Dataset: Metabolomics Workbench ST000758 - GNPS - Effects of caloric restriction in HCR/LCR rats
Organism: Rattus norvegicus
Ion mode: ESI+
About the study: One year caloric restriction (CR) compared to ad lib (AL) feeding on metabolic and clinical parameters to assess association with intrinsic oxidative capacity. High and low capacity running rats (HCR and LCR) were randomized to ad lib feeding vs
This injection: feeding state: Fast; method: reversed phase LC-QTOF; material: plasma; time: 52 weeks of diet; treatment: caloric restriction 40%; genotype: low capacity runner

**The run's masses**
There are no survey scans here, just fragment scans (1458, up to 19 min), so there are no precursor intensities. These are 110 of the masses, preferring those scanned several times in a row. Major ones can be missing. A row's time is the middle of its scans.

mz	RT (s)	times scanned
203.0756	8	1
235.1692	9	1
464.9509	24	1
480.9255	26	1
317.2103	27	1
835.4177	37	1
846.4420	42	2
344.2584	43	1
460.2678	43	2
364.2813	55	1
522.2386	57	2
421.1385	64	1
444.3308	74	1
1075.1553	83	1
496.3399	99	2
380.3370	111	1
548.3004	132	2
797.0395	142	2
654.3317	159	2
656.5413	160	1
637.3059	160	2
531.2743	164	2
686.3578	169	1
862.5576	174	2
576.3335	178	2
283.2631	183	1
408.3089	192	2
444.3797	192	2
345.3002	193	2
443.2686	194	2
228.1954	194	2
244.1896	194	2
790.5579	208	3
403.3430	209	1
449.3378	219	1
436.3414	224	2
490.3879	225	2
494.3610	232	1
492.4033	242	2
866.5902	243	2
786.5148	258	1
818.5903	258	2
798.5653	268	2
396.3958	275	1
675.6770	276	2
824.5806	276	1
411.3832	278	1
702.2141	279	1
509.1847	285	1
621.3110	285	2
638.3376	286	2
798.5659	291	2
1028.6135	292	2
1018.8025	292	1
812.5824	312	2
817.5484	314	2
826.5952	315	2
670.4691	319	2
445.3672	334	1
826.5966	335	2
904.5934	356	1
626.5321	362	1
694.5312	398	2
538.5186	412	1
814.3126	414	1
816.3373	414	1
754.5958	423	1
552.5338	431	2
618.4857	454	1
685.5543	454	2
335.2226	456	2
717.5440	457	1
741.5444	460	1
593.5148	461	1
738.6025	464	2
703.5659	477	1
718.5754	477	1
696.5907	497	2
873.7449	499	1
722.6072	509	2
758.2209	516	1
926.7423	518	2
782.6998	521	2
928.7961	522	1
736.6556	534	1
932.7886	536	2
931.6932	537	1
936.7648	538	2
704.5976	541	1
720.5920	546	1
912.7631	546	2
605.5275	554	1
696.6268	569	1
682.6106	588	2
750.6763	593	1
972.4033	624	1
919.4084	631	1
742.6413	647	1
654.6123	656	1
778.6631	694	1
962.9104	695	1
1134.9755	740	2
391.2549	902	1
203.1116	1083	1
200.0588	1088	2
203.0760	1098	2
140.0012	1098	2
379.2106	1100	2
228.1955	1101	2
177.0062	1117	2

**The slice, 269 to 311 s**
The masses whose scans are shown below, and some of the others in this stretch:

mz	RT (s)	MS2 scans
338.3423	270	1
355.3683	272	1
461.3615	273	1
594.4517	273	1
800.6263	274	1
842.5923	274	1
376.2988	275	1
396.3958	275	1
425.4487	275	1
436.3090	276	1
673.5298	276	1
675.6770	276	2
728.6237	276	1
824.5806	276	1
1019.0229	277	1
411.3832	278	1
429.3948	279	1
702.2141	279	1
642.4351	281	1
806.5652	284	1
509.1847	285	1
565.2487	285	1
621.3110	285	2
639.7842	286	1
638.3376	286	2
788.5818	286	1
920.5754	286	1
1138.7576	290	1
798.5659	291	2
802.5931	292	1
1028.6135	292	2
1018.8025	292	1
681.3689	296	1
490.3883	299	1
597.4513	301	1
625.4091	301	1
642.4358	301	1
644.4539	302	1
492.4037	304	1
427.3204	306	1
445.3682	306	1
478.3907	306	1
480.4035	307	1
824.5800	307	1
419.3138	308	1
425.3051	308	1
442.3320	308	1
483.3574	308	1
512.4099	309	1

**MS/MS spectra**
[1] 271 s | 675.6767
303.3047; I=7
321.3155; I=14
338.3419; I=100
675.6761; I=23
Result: Peaks explained: 338.3419 C22H44NO+, 321.3155 C22H41O+. The ion is C44H87N2O2+. Confidence 0.98. Class: Fatty Acyls.

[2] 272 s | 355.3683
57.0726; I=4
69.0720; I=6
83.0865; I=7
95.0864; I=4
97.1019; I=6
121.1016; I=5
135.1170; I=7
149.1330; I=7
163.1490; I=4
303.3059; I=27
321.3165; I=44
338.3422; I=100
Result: Tentative composition C22H47N2O+. Confidence 0.81.

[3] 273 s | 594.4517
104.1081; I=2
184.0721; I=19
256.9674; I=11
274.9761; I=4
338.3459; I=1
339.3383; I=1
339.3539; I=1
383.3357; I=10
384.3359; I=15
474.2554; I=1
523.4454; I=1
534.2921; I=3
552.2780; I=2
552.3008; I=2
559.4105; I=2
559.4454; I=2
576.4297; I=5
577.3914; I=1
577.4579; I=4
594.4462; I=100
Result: Level 3: LPC 23:0 | C31H64NO7P | [M+H]+.

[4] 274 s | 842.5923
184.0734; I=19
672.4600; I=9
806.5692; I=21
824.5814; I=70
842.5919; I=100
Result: Precursor loses H2O to 824.5814, 2 H2O to 806.5692.

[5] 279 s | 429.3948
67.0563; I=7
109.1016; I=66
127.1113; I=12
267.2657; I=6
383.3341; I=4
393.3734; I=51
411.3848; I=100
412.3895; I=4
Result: Assigned product ions: 411.3848 C26H51O3+, 109.1016 C8H13+. C26H53O4+; most likely C26H52O4 as [M+H]+. No structure assigned. Confidence 0.99. Class: Fatty Acyls.

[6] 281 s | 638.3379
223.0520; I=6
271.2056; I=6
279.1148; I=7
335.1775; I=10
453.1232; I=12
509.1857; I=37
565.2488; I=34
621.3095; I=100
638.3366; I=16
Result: Tentative composition C33H54NO7P2+. Confidence 0.59.
Ranked candidates for C33H50O7P2 [M+NH4]+: 0.39 CC(C)(C)c1ccc(OP2OCC3(CO2)COP(=O)(Oc2ccc(C(C)(C)C)cc2C(C)(C)C)OC3)c(C(C)(C)C)c1; 0.61 none of these

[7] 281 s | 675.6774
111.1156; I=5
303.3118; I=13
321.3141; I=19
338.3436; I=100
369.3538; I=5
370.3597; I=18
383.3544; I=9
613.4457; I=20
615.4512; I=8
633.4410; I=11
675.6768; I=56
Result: The ion is C44H87N2O2+. A better scan would help confirm this. Confidence 0.95.

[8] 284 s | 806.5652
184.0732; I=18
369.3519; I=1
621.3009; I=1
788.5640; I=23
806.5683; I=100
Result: Assigned product ions: 788.5640 C46H79NO7P+, 369.3519 C27H45+, 184.0732 C5H15NO4P+. Lipid: PC 38:6 (C46H80NO8P, [M+H]+).

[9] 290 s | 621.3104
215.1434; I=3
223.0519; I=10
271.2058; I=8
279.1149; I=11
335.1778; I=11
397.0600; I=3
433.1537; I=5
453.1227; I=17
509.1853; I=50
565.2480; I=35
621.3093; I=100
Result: C33H51O7P2+; most likely C33H50O7P2 as [M+H]+. No structure assigned. Confidence 0.95. Class: Benzene and substituted derivatives.

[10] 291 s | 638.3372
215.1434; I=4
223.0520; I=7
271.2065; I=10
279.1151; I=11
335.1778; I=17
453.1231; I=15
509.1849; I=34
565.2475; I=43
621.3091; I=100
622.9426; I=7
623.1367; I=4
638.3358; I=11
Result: Elutes with scan 9, and together they fit one molecule, C33H50O7P2, as [M+H]+ there and [M+NH4]+ here. So this ion is probably C33H54NO7P2+.
Ranked candidates for C33H50O7P2 [M+NH4]+: 0.39 CC(C)(C)c1ccc(OP2OCC3(CO2)COP(=O)(Oc2ccc(C(C)(C)C)cc2C(C)(C)C)OC3)c(C(C)(C)C)c1; 0.61 none of these

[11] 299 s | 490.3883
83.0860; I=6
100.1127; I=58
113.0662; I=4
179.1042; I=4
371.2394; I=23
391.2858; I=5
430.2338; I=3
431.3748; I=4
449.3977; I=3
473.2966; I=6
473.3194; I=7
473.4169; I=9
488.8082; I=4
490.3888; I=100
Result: C30H52NO4+; most likely C30H51NO4 as [M+H]+. No structure assigned. A better scan would help confirm this. Confidence 0.89.

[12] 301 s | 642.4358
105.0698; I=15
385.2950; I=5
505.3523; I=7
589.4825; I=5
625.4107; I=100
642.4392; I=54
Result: Precursor loses NH3 to 625.4107. Tentative composition C38H60NO7+. Confidence 0.51.
Ranked candidates for C38H56O7 [M+NH4]+: 0.10 CCCCCCCCCCCCCCCC(=O)OCC(O)C1OC(c2ccc(C)cc2)OC2COC(c3ccc(C)cc3)OC21 (in silico); 0.90 none of these

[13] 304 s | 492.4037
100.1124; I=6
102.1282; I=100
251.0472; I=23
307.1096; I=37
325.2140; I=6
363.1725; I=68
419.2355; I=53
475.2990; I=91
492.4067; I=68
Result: By mass alone: 102.1282 C6H16N+, 100.1124 C6H14N+.

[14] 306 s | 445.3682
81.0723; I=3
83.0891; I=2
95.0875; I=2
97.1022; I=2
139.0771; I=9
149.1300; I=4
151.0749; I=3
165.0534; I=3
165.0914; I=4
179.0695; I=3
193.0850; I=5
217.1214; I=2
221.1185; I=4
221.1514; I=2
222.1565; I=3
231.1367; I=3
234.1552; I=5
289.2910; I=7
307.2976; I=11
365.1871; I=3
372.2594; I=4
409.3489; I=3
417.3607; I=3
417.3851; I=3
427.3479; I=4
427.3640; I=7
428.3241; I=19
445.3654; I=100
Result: Precursor loses 2 H2O to 409.3489. Tentative composition C29H49O3+.

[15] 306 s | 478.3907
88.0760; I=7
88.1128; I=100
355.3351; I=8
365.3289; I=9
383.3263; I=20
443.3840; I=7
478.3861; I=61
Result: By mass alone: 88.1128 C5H14N+, 88.0760 C4H10NO+. Formula candidates: C29H52NO4+, score 0.29.

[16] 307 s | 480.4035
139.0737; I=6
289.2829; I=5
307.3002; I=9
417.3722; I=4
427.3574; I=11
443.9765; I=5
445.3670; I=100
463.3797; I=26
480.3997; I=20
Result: Precursor loses NH3 to 463.3797, H2O + NH3 to 445.3670. C29H54NO4+; most likely C29H50O4 as [M+NH4]+. No structure assigned. Confidence 0.81.
Ranked candidates for C29H50O4 [M+NH4]+: 0.19 Alpha-Tocospiro A, CC(=O)C1(O)C(C)=C(C)C(=O)C12CCC(C)(CCCC(C)CCCC(C)CCCC(C)C)O2; 0.12 CC1=C(C)C(=O)C2(CCC(C)(O)CCCC(C)CCCC(C)CCCC(C)C)OC2(C)C1=O; 0.07 CC(=O)C12OC(C)(CCCC(C)CCCC(C)CCCC(C)C)CCC1(O)C(=O)C(C)=C2C; 0.62 none of these

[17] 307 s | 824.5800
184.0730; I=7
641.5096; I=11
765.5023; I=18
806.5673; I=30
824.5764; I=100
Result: Precursor loses H2O to 806.5673. Tentatively the lipid PC 38:5;O (C46H82NO9P, [M+H]+). Confidence 0.59.

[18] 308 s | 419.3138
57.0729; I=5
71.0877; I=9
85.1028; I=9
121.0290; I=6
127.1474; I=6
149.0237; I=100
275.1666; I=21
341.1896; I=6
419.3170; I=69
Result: The ion is C26H43O4+. A better scan would help confirm this. Confidence 0.95.
Ranked candidates for C26H42O4 [M+H]+: 0.09 2-(15-methylheptadecoxycarbonyl)benzoic acid, CCC(C)CCCCCCCCCCCCCCOC(=O)c1ccccc1C(=O)O; 0.05 bis(2,4-dimethylheptyl) benzene-1,2-dicarboxylate, CCCC(C)CC(C)COC(=O)c1ccccc1C(=O)OCC(C)CC(C)CCC; 0.04 Diisononyl phthalate, CC(C)CCCCCCOC(=O)c1ccccc1C(=O)OCCCCCCC(C)C; 0.82 none of these

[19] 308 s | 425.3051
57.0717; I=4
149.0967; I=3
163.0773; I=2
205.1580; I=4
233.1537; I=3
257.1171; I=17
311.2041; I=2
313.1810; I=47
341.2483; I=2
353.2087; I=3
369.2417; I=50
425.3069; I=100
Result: Precursor loses C4H8 to 369.2417. Tentative composition C28H41O3+. Confidence 0.72.

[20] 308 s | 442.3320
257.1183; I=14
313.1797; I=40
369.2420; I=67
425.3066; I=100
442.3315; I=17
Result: Fragment formulas: 425.3066 C28H41O3+, 369.2420 C24H33O3+, 313.1797 C20H25O3+, 257.1183 C16H17O3+. The ion is C28H44NO3+. Confidence 0.98.

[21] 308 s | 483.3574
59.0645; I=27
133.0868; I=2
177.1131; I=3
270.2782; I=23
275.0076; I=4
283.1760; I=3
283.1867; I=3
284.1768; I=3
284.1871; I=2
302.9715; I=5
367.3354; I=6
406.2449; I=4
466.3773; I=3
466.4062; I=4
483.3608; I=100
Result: Tentative composition C30H47N2O3+. This ion alone may not settle the call.

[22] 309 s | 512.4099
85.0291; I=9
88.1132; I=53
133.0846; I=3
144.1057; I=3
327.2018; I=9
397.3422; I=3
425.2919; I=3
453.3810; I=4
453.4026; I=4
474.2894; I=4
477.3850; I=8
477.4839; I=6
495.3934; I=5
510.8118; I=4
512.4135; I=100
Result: By mass alone: 88.1132 C5H14N+, 85.0291 C4H5O2+. Formula candidates: C33H54NO3+, score 0.21.

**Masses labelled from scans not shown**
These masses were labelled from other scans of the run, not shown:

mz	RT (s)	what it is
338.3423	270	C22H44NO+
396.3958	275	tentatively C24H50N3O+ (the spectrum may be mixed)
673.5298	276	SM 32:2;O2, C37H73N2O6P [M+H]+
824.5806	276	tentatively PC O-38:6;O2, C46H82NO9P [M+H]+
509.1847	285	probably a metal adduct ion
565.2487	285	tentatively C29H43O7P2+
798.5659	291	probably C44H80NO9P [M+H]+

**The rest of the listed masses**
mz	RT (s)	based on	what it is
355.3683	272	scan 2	tentatively C22H47N2O+
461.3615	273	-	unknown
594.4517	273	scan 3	LPC 23:0, C31H64NO7P [M+H]+
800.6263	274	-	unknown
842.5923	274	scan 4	unknown
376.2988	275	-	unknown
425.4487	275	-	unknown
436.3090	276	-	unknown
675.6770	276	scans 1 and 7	C44H87N2O2+
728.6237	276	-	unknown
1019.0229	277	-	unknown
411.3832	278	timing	probably [M+H-H2O]+ of the molecule that gives 429.3948 (C26H52O4)
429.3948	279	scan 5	probably C26H52O4 [M+H]+
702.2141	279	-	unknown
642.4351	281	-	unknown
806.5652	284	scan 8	PC 38:6, C46H80NO8P [M+H]+
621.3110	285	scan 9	probably C33H50O7P2 [M+H]+
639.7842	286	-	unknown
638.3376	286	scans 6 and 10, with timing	probably [M+NH4]+ of the molecule that gives 621.3110 (C33H50O7P2)
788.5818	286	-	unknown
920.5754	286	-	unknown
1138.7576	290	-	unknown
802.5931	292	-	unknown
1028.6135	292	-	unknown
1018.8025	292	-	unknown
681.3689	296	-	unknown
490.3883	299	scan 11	probably C30H51NO4 [M+H]+
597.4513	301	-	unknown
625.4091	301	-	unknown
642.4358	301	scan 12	tentatively C38H60NO7+
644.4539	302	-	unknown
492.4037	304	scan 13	unknown
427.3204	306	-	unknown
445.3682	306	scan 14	tentatively C29H49O3+
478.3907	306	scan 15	unknown
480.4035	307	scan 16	probably C29H50O4 [M+NH4]+
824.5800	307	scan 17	tentatively PC 38:5;O, C46H82NO9P [M+H]+
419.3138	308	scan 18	probably C26H43O4+
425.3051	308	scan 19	tentatively C28H41O3+
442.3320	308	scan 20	C28H44NO3+
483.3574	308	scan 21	tentatively C30H47N2O3+
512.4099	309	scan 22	unknown

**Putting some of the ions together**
- At 279 s, 2 masses probably come from one molecule, C26H52O4: 429.3948 [M+H]+ and 411.3832 [M+H-H2O]+.
- At 285 s, 2 masses probably come from one molecule, C33H50O7P2: 621.3110 [M+H]+ and 638.3376 [M+NH4]+.